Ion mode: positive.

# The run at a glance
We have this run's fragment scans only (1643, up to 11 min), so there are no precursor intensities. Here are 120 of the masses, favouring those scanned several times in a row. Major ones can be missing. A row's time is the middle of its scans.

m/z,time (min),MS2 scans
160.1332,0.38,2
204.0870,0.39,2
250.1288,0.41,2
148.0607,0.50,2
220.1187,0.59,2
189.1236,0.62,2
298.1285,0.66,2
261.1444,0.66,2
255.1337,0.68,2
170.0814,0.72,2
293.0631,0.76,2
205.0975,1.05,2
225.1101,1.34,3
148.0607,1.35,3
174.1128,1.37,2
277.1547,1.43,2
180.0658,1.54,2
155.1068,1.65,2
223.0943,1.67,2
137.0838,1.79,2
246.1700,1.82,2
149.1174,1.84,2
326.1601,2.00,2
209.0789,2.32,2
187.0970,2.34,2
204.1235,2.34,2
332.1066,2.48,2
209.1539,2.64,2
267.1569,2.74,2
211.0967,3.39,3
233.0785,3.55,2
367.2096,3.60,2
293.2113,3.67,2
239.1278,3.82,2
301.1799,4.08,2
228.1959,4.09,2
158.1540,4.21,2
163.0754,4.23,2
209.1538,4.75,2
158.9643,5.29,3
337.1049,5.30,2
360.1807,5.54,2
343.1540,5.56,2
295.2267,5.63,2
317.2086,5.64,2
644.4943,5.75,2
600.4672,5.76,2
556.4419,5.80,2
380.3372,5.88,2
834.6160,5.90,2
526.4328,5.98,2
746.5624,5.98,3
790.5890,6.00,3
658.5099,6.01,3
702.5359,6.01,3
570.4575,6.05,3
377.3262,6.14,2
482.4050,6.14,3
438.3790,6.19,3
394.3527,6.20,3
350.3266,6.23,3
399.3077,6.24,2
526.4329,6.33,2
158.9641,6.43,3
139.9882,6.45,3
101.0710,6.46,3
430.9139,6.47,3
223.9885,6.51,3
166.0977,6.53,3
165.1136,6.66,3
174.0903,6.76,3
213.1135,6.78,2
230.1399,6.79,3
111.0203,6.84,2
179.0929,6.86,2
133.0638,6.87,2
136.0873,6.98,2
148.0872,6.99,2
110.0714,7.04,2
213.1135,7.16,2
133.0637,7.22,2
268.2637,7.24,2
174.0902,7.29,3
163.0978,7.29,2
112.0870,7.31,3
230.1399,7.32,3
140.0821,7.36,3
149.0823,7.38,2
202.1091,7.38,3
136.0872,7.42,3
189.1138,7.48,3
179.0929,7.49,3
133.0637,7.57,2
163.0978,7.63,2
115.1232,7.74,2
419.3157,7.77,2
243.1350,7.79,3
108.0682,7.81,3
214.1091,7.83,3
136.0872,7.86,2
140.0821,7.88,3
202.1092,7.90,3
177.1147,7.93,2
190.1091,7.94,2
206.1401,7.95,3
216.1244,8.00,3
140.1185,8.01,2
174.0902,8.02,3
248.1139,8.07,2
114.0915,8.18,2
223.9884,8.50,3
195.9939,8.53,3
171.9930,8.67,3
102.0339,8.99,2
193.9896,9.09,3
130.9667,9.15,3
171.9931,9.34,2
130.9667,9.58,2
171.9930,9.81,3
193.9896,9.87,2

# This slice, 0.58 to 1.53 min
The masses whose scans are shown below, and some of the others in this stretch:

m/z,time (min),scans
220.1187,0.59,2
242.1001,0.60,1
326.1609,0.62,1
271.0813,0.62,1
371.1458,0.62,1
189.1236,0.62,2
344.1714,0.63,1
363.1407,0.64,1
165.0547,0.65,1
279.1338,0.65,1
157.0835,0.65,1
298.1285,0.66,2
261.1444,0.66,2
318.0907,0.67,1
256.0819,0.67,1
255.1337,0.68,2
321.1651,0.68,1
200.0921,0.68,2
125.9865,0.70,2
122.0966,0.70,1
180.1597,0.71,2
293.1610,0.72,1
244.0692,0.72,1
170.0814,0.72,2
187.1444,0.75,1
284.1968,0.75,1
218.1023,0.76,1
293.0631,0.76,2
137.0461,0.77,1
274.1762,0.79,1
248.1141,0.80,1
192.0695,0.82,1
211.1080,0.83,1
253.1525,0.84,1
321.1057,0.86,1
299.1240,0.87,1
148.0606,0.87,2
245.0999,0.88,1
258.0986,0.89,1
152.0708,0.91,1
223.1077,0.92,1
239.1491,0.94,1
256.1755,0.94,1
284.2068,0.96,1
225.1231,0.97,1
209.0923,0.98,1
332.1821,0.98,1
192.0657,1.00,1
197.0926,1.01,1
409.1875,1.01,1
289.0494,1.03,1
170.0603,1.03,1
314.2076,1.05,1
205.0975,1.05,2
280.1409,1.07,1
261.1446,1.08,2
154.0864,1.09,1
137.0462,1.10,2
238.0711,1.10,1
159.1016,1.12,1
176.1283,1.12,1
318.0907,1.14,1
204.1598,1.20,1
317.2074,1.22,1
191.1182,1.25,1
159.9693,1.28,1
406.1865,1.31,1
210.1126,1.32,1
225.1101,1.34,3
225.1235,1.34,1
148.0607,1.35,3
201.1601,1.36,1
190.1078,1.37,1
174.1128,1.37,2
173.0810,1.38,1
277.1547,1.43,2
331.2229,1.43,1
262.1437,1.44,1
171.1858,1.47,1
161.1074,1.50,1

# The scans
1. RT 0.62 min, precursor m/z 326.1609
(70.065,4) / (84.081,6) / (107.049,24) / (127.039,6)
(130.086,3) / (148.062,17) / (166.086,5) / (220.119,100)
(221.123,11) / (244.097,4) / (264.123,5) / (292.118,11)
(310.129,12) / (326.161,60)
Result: Tentative composition C17H20N5O2+.
Peak assignments: 84.081 C5H10N+ | 107.049 C7H7O+ | 148.062 C6H6N5+ | 166.086 C9H12NO2+ | 220.119 C10H14N5O+ | 326.161 precursor
Candidates for C17H19N5O2 [M+H]+, with the chance of each: 4-[[[9-(oxan-2-yl)purin-6-yl]amino]methyl]phenol, Oc1ccc(CNc2ncnc3c2ncn3C2CCCCO2)cc1: 24% | 2-[[[9-(oxan-2-yl)purin-6-yl]amino]methyl]phenol, Oc1ccccc1CNc1ncnc2c1ncn2C1CCCCO1: 3% | something else: 73%

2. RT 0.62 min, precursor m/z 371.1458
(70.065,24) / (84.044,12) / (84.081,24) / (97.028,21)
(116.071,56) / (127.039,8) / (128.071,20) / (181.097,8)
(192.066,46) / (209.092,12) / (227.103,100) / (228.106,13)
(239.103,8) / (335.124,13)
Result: The ion is C16H23N2O8+.
Peak assignments: 70.065 C4H8N+ | 84.044 C4H6NO+ | 84.081 C5H10N+ | 97.028 C5H5O2+ | 116.071 C5H10NO2+ | 127.039 C6H7O3+ | 128.071 C6H10NO2+ | 181.097 C9H13N2O2+ | 192.066 C10H10NO3+ | 209.092 C10H13N2O3+ | 227.103 C10H15N2O4+ | 239.103 C11H15N2O4+ | 335.124 C16H19N2O6+ (2 H2O lost)

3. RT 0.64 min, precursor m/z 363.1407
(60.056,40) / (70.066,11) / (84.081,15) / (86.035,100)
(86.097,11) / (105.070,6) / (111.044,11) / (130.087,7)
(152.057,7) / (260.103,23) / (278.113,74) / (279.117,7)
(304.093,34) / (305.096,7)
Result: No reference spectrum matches. No formula scored well. Small ions: 130.087 C6H12NO2+, 111.044 C6H7O2+, 105.070 C8H9+, 86.097 C5H12N+, 84.081 C5H10N+, 70.066 C4H8N+.

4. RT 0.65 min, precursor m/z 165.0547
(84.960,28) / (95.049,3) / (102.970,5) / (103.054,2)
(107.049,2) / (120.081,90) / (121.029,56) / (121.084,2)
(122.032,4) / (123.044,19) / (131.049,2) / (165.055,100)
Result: Probably not a sample metabolite as such: calcium adduct ion, CaC3H13N2O3+.

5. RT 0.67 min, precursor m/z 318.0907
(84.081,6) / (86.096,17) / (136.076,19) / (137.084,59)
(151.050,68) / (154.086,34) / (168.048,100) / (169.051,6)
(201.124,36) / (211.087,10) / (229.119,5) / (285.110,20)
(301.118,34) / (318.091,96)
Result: Likely formula C15H15N3O3S ([M+H]+, ion C15H16N3O3S+). This scan alone may not settle the call.
Peak assignments: 84.081 C5H10N+ | 136.076 C8H10NO+ | 137.084 C8H11NO+• | 151.050 C7H7N2O2+ | 154.086 C8H12NO2+ | 168.048 C8H10NOS+ | 211.087 C13H11N2O+ | 285.110 C15H15N3O3+• | 318.091 precursor

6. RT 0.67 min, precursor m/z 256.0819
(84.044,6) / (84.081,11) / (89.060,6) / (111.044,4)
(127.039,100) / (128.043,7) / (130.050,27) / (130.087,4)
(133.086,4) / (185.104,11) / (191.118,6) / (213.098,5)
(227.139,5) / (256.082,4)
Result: Likely formula C11H13NO6 ([M+H]+, ion C11H14NO6+). Likely class: Carboxylic acids and derivatives.
Peak assignments: 84.044 C4H6NO+ | 84.081 C5H10N+ | 89.060 C4H9O2+ | 111.044 C6H7O2+ | 127.039 C6H7O3+ | 130.050 C5H8NO3+ | 256.082 precursor
Candidates for C11H13NO6 [M+H]+, with the chance of each: Cc1occc(=O)c1OC(=O)CCC(N)C(=O)O (in silico): 13% | something else: 87%

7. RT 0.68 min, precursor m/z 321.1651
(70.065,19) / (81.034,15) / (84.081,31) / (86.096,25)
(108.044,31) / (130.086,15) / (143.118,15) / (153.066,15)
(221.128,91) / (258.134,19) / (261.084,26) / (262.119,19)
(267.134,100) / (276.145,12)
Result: Likely formula C13H24N2O7 ([M+H]+, ion C13H25N2O7+).
Peak assignments: 70.065 C4H8N+ | 81.034 C5H5O+ | 84.081 C5H10N+ | 86.096 C5H12N+ | 108.044 C6H6NO+ | 130.086 C6H12NO2+ | 143.118 C7H15N2O+ | 153.066 C7H9N2O2+ | 221.128 C12H17N2O2+ | 258.134 C12H20NO5+ (CH5NO2 lost) | 261.084 C10H15NO7+• | 267.134 C13H19N2O4+ (3 H2O lost) | 276.145 C12H22NO6+ (CH3NO lost)

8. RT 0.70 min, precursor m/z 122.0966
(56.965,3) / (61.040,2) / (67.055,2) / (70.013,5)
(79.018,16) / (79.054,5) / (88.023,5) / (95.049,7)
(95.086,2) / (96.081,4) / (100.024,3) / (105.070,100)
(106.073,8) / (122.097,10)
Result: The ion is C8H12N+.
Peak assignments: 79.054 C6H7+ (C2H5N lost) | 96.081 C6H10N+ (C2H2 lost) | 105.070 C8H9+ (NH3 lost) | 122.097 precursor

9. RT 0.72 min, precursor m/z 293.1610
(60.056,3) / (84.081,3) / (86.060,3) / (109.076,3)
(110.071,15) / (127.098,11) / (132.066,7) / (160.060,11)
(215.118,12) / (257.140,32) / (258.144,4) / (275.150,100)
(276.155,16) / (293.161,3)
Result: Ion C14H21N4O3+; neutral C14H20N4O3, RDBE 7; structure open.
Peak assignments: 110.071 C5H8N3+ | 127.098 C5H11N4+ | 132.066 C5H10NO3+ | 215.118 C13H15N2O+ (CH6N2O2 lost) | 257.140 C14H17N4O+ (2 H2O lost) | 275.150 C14H19N4O2+ (H2O lost) | 293.161 precursor

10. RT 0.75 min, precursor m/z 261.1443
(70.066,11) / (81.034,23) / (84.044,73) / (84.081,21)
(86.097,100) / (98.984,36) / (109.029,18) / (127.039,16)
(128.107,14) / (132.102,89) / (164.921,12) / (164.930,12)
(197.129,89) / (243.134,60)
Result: [M+H]+ of C11H20N2O5; a weak lead is Glu-Leu, CC(C)CC(NC(=O)C(N)CCC(=O)O)C(=O)O or something close to it.
Peak assignments: 70.066 C4H8N+ | 81.034 C5H5O+ | 84.044 C4H6NO+ | 84.081 C5H10N+ | 86.097 C5H12N+ | 109.029 C6H5O2+ | 127.039 C6H7O3+ | 128.107 C7H14NO+ | 132.102 C6H14NO2+ | 197.129 C10H17N2O2+ (CH2O2 + H2O lost) | 243.134 C11H19N2O4+ (H2O lost)
Candidates for C11H20N2O5 [M+H]+, with the chance of each: Glu-Leu, CC(C)CC(NC(=O)C(N)CCC(=O)O)C(=O)O: 41% | something else: 59%

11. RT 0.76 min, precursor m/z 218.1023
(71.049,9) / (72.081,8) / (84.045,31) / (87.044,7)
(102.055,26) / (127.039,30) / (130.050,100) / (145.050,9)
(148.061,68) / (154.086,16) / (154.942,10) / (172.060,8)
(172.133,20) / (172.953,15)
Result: [M+H]+ of C9H15NO5; best candidate, uncertain: 2-(butanoylamino)pentanedioic acid, CCCC(=O)NC(CCC(=O)O)C(=O)O.
Peak assignments: 71.049 C4H7O+ | 72.081 C4H10N+ | 84.045 C4H6NO+ | 87.044 C4H7O2+ | 102.055 C4H8NO2+ | 127.039 C6H7O3+ (C3H9NO2 lost) | 130.050 C5H8NO3+ (C4H8O2 lost) | 145.050 C6H9O4+ (C3H7NO lost) | 148.061 C5H10NO4+ (C4H6O lost) | 154.086 C8H12NO2+ (CH2O2 + H2O lost) | 172.060 C7H10NO4+ (C2H6O lost)
Candidates for C9H15NO5 [M+H]+, with the chance of each: 2-(butanoylamino)pentanedioic acid, CCCC(=O)NC(CCC(=O)O)C(=O)O: 64% | something else: 36%

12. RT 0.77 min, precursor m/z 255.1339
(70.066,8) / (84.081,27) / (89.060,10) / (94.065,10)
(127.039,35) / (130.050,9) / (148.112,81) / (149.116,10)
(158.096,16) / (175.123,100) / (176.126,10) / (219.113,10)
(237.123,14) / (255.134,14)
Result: [M+H]+ of C12H18N2O4; best candidate, uncertain: pyrraline, NC(CCCCn1c(C=O)ccc1CO)C(=O)O.
Peak assignments: 70.066 C4H8N+ | 84.081 C5H10N+ | 89.060 C4H9O2+ | 94.065 C6H8N+ | 127.039 C6H7O3+ | 130.050 C5H8NO3+ | 148.112 C10H14N+ | 158.096 C11H12N+ | 175.123 C11H15N2+ (CH4O4 lost) | 219.113 C12H15N2O2+ (2 H2O lost) | 237.123 C12H17N2O3+ (H2O lost) | 255.134 precursor
Candidates for C12H18N2O4 [M+H]+, with the chance of each: pyrraline, NC(CCCCn1c(C=O)ccc1CO)C(=O)O: 52% | something else: 48%

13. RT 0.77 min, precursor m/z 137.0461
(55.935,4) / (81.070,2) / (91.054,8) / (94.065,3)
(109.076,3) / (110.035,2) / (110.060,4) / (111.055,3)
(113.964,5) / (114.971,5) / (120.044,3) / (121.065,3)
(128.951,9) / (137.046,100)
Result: Tentative composition C5H5N4O+. May be an in-source fragment.

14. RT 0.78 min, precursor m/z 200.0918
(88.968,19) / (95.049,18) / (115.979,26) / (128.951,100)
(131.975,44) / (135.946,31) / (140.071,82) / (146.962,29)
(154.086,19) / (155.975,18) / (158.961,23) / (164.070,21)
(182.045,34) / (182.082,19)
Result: Elutes with scan 11, and the two masses fit one molecule, C9H15NO5, as [M+H]+ there and [M+H-H2O]+ here. That would make the ion C9H14NO4+.

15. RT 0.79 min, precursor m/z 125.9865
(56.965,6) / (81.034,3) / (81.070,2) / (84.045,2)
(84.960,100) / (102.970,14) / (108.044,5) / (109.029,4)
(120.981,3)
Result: Probably not a sample metabolite as such: calcium adduct ion, CaC3H4NO2+.

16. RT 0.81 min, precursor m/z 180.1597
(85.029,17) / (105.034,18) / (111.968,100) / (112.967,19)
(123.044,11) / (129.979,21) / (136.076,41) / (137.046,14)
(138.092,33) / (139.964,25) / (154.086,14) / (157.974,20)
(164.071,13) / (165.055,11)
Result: Likely inorganic or metal-containing ion. This scan alone may not settle the call.

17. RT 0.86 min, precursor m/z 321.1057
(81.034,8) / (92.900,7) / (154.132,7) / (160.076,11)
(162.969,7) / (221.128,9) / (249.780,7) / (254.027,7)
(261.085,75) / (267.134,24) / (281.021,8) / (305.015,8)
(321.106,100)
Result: Tentative composition C13H18N2NaO6+. This scan alone may not settle the call.
Peak assignments: 81.034 C5H5O+ | 160.076 C10H10NO+ | 261.085 C11H14N2NaO4+ (C2H4O2 lost) | 321.106 precursor

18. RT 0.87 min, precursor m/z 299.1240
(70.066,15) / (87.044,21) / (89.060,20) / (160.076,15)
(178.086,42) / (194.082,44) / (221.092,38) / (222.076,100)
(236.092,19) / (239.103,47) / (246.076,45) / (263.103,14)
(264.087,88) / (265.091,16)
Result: The ion is C13H19N2O6+.
Peak assignments: 70.066 C4H8N+ | 87.044 C4H7O2+ | 89.060 C4H9O2+ | 160.076 C10H10NO+ | 178.086 C10H12NO2+ | 194.082 C10H12NO3+ | 221.092 C11H13N2O3+ (C2H6O3 lost) | 222.076 C11H12NO4+ (C2H7NO2 lost) | 236.092 C12H14NO4+ (CH5NO2 lost) | 239.103 C11H15N2O4+ (C2H4O2 lost) | 246.076 C13H12NO4+ (2 H2O + NH3 lost) | 263.103 C13H15N2O4+ (2 H2O lost) | 264.087 C13H14NO5+ (H2O + NH3 lost)

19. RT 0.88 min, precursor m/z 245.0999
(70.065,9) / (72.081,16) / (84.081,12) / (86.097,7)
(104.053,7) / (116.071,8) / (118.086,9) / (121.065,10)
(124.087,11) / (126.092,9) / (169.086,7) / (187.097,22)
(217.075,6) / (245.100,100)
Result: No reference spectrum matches. No formula scored well. Small ions: 126.092 C7H12NO+, 124.087 C6H10N3+, 121.065 C8H9O+, 116.071 C5H10NO2+, 86.097 C5H12N+, 84.081 C5H10N+, 72.081 C4H10N+, 70.065 C4H8N+.

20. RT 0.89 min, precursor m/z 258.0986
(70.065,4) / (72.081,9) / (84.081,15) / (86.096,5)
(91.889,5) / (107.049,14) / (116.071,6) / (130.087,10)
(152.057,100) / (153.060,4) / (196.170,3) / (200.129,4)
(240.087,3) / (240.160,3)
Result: Likely formula C12H11N5O2 ([M+H]+, ion C12H12N5O2+).
Peak assignments: 70.065 C4H8N+ | 107.049 C7H7O+ | 152.057 C5H6N5O+

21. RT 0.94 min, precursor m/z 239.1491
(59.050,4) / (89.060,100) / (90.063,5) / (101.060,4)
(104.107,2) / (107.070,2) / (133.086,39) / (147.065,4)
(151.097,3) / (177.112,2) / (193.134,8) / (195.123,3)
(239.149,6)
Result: The ion is C10H23O6+. May be an in-source fragment.
Peak assignments: 59.050 C3H7O+ | 89.060 C4H9O2+ | 133.086 C6H13O3+ | 239.149 precursor

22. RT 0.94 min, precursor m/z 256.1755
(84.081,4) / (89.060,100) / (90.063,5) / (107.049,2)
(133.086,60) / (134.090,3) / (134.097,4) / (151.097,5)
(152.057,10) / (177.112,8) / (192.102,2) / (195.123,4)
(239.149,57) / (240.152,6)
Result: Likely pentaethylene glycol, OCCOCCOCCOCCOCCO (C10H22O6, [M+NH4]+).
Peak assignments: 89.060 C4H9O2+ (piece *CCOCCO) | 133.086 C6H13O3+ (piece *CCOCCOCCO) | 151.097 C6H15O4+ (piece *OCCOCCOCCO) | 177.112 C8H17O4+ (piece *CCOCCOCCOCCO) | 195.123 C8H19O5+ (piece *OCCOCCOCCOCCO) | 239.149 C10H23O6+ (NH3 lost)
Candidates for C10H22O6 [M+NH4]+, with the chance of each: pentaethylene glycol, OCCOCCOCCOCCOCCO: 90% | something else: 10%

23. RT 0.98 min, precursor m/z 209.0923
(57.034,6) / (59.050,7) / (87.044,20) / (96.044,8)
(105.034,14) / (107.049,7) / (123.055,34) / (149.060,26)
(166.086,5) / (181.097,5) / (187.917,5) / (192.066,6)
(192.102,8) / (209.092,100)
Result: The ion is C10H13N2O3+.
Peak assignments: 57.034 C3H5O+ | 59.050 C3H7O+ | 87.044 C4H7O2+ | 96.044 C5H6NO+ | 105.034 C7H5O+ | 107.049 C7H7O+ | 123.055 C6H7N2O+ (C4H6O2 lost) | 149.060 C9H9O2+ (CH4N2O lost) | 166.086 C9H12NO2+ (HNCO lost) | 181.097 C9H13N2O2+ (CO lost) | 192.066 C10H10NO3+ (NH3 lost) | 209.092 precursor

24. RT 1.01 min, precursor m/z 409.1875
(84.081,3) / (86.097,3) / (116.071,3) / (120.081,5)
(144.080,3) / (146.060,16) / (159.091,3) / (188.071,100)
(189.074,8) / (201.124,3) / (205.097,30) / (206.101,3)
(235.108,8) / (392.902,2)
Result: The ion is C22H25N4O4+.
Peak assignments: 120.081 C8H10N+ | 146.060 C9H8NO+ | 188.071 C11H10NO2+ | 205.097 C11H13N2O2+ | 235.108 C12H15N2O3+

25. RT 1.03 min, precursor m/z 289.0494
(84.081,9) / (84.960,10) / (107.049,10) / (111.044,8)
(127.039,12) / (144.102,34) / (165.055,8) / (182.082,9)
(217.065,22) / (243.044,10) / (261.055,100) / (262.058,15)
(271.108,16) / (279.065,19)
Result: Tentative composition C18H9O4+.
Peak assignments: 217.065 C16H9O+ (C2O3 lost) | 261.055 C17H9O3+ (CO lost)

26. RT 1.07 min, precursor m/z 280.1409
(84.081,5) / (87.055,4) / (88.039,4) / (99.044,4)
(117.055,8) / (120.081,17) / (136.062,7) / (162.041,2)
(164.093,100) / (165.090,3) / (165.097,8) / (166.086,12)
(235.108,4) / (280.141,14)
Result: Likely N6-Ethyl-deoxyadenosine, CCNc1ncnc2c1ncn2C1CC(O)C(CO)O1 or a close isomer (C12H17N5O3, [M+H]+).
Peak assignments: 84.081 C5H10N+ | 88.039 C3H6NO2+ | 99.044 C5H7O2+ | 117.055 C5H9O3+ | 120.081 C8H10N+ | 136.062 C5H6N5+ | 164.093 C7H10N5+ | 166.086 C9H12NO2+ | 280.141 precursor
Candidates for C12H17N5O3 [M+H]+, with the chance of each: N6-Ethyl-deoxyadenosine, CCNc1ncnc2c1ncn2C1CC(O)C(CO)O1: 50% | something else: 50%

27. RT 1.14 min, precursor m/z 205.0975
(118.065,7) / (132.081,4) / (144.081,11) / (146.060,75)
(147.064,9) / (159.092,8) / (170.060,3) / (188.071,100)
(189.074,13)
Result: [M+H]+ of Tryptophan (C11H12N2O2); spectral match. NC(Cc1c[nH]c2ccccc12)C(=O)O Could also be O=C(O)CNCc1c[nH]c2ccccc12.
Peak assignments: 118.065 C8H8N+ (C3H5NO2 lost) | 132.081 C9H10N+ (C2H3NO2 lost) | 144.081 C10H10N+ (CH3NO2 lost) | 146.060 C9H8NO+ (C2H5NO lost) | 159.092 C10H11N2+ (CH2O2 lost) | 170.060 C11H8NO+ (H2O + NH3 lost) | 188.071 C11H10NO2+ (NH3 lost)

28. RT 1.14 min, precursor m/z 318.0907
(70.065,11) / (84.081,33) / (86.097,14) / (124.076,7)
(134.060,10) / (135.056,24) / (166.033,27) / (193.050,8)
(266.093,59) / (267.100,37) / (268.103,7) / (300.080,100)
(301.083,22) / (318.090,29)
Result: Ion C15H16N3O3S+; neutral C15H15N3O3S, RDBE 10; structure open.
Peak assignments: 70.065 C4H8N+ | 84.081 C5H10N+ | 124.076 C7H10NO+ | 134.060 C8H8NO+ | 135.056 C7H7N2O+ | 166.033 C8H8NOS+ | 266.093 C15H12N3O2+ | 267.100 C15H13N3O2+• | 300.080 C15H14N3O2S+ (H2O lost) | 318.090 precursor

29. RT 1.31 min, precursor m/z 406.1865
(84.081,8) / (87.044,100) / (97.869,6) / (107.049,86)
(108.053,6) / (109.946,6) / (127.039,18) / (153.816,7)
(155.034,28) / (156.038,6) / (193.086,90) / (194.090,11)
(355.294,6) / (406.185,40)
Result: Tentative composition C21H28NO7+.
Peak assignments: 84.081 C5H10N+ | 87.044 C4H7O2+ | 107.049 C7H7O+ | 127.039 C6H7O3+ | 155.034 C7H7O4+ | 193.086 C11H13O3+ | 406.185 precursor

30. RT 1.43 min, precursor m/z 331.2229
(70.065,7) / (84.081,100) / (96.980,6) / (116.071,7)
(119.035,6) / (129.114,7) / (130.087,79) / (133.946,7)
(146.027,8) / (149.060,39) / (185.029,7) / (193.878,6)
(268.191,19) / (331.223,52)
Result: Likely formula C16H30N2O5 ([M+H]+, ion C16H31N2O5+).
Peak assignments: 70.065 C4H8N+ | 84.081 C5H10N+ | 116.071 C5H10NO2+ | 130.087 C6H12NO2+ | 149.060 C9H9O2+ | 268.191 C15H26NO3+ (CH5NO2 lost) | 331.223 precursor
Candidates for C16H30N2O5 [M+H]+, with the chance of each: NC(CCCCNC(=O)CCCCCCCCC(=O)O)C(=O)O (in silico): 12% | NCCCCC(NC(=O)CCCCCCCCC(=O)O)C(=O)O (in silico): 7% | something else: 81%

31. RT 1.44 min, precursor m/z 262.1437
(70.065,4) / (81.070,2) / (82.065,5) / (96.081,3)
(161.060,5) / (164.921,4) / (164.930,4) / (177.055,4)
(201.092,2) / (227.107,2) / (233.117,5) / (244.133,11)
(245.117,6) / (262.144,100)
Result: The ion is C15H20NO3+.
Peak assignments: 70.065 C4H8N+ | 81.070 C6H9+ | 82.065 C5H8N+ | 96.081 C6H10N+ | 161.060 C10H9O2+ | 177.055 C10H9O3+ (C5H11N lost) | 201.092 C13H13O2+ (C2H7NO lost) | 227.107 C15H15O2+ (H2O + NH3 lost) | 233.117 C14H17O3+ (CH3N lost) | 244.133 C15H18NO2+ (H2O lost) | 245.117 C15H17O3+ (NH3 lost) | 262.144 precursor

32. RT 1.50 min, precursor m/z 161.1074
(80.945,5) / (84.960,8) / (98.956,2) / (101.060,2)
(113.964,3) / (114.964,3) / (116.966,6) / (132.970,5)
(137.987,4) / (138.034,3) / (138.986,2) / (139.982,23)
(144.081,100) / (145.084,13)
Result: Likely formula C10H12N2 ([M+H]+, ion C10H13N2+). Likely class: Indoles and derivatives.
Peak assignments: 144.081 C10H10N+ (NH3 lost)
Candidates for C10H12N2 [M+H]+, with the chance of each: Tryptamine, NCCc1c[nH]c2ccccc12: 38% | 1-(1H-indol-3-yl)ethanamine, CC(N)c1c[nH]c2ccccc12: 3% | something else: 59%

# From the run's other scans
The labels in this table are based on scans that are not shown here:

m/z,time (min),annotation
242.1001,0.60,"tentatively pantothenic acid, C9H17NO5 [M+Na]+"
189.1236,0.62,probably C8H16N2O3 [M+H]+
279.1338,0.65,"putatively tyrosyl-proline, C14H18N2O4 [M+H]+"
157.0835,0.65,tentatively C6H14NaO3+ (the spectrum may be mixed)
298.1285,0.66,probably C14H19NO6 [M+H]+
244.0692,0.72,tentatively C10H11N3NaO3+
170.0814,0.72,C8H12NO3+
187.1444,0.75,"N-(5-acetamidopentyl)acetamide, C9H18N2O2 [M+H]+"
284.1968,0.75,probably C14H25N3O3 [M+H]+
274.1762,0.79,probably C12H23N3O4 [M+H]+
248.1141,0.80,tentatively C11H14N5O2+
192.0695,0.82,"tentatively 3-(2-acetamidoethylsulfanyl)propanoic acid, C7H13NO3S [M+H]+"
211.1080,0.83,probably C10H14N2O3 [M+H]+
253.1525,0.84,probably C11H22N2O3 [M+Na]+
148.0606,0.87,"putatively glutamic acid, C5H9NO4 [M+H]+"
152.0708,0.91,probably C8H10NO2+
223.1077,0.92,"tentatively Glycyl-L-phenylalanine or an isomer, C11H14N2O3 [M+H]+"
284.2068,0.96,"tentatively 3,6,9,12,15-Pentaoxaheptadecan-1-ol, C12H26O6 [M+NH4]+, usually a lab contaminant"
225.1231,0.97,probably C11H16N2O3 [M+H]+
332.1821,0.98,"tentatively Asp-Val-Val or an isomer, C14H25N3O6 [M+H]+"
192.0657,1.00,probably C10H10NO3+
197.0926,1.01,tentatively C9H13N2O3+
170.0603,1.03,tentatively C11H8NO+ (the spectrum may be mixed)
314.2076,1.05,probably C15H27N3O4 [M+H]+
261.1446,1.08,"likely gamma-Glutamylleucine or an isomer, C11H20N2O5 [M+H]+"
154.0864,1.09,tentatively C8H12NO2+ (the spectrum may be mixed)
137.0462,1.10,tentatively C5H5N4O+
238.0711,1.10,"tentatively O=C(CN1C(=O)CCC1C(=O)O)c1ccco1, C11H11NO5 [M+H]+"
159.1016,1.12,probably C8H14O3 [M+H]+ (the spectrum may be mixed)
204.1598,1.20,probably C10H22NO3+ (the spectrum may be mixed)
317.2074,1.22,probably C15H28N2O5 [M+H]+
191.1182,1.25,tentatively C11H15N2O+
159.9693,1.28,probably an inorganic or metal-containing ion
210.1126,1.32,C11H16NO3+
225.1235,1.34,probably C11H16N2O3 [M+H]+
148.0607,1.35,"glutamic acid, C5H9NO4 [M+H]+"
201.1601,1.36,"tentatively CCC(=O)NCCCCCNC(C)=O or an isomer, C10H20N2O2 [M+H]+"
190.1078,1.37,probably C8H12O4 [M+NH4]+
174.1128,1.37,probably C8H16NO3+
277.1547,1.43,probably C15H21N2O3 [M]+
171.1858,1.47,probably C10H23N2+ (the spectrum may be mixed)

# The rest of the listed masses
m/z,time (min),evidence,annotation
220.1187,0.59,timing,probably [M+H]+ of the molecule that gives 242.1001 (tentatively pantothenic acid)
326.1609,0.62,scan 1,tentatively C17H20N5O2+
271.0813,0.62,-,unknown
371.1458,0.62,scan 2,C16H23N2O8+
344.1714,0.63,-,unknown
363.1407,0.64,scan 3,unknown
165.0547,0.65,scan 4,probably a calcium adduct ion
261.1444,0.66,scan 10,"tentatively Glu-Leu or an isomer, C11H20N2O5 [M+H]+"
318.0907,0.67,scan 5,probably C15H15N3O3S [M+H]+
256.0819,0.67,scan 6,probably C11H13NO6 [M+H]+
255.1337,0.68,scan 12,"tentatively pyrraline, C12H18N2O4 [M+H]+"
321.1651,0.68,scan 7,probably C13H24N2O7 [M+H]+
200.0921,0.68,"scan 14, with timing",probably [M+H-H2O]+ of the molecule that gives 218.1023 (tentatively 2-(butanoylamino)pentanedioic acid)
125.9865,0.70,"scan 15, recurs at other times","probably a calcium adduct ion (perhaps background, or a peak's tail)"
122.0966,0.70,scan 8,C8H12N+
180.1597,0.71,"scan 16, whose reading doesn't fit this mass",unknown
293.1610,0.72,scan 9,C14H21N4O3+
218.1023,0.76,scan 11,"tentatively 2-(butanoylamino)pentanedioic acid, C9H15NO5 [M+H]+"
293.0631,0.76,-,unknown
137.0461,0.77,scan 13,tentatively C5H5N4O+
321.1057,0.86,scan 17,tentatively C13H18N2NaO6+
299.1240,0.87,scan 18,C13H19N2O6+
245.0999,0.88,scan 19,unknown
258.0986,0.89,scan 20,probably C12H11N5O2 [M+H]+
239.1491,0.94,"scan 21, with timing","probably [M+H]+ of the molecule that gives 256.1755 (likely pentaethylene glycol), usually a lab contaminant"
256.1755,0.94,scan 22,"likely pentaethylene glycol, C10H22O6 [M+NH4]+, usually a lab contaminant"
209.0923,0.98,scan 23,C10H13N2O3+
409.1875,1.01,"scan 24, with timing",probably [2M+H]+ of the molecule that gives 205.0975 (putatively Tryptophan or an isomer)
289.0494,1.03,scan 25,tentatively C18H9O4+
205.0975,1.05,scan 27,"putatively Tryptophan or an isomer, C11H12N2O2 [M+H]+"
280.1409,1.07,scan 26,"likely N6-Ethyl-deoxyadenosine or an isomer, C12H17N5O3 [M+H]+"
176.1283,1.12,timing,probably [M+NH4]+ of the molecule that gives 159.1016 (C8H14O3)
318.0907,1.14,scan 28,C15H16N3O3S+
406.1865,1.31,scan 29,tentatively C21H28NO7+
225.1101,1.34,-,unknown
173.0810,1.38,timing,probably [M+H]+ of the molecule that gives 190.1078 (C8H12O4)
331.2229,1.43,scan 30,probably C16H30N2O5 [M+H]+
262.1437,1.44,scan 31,C15H20NO3+
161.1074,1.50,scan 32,probably C10H12N2 [M+H]+

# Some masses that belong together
- At 0.60 min, 2 masses probably come from one molecule, tentatively pantothenic acid (C9H17NO5): 242.1001 [M+Na]+ and 220.1187 [M+H]+.
- At 0.76 min, 2 masses probably come from one molecule, tentatively 2-(butanoylamino)pentanedioic acid (C9H15NO5): 218.1023 [M+H]+ and 200.0921 [M+H-H2O]+.
- At 0.94 min, 2 masses probably come from one molecule, likely pentaethylene glycol (C10H22O6), usually a lab contaminant: 256.1755 [M+NH4]+ and 239.1491 [M+H]+.
- At 1.05 min, 2 masses probably come from one molecule, putatively Tryptophan or an isomer (C11H12N2O2): 205.0975 [M+H]+ and 409.1875 [2M+H]+.
- At 1.12 min, 2 masses probably come from one molecule, C8H14O3: 159.1016 [M+H]+ and 176.1283 [M+NH4]+.
- At 1.37 min, 2 masses probably come from one molecule, C8H12O4: 190.1078 [M+NH4]+ and 173.0810 [M+H]+.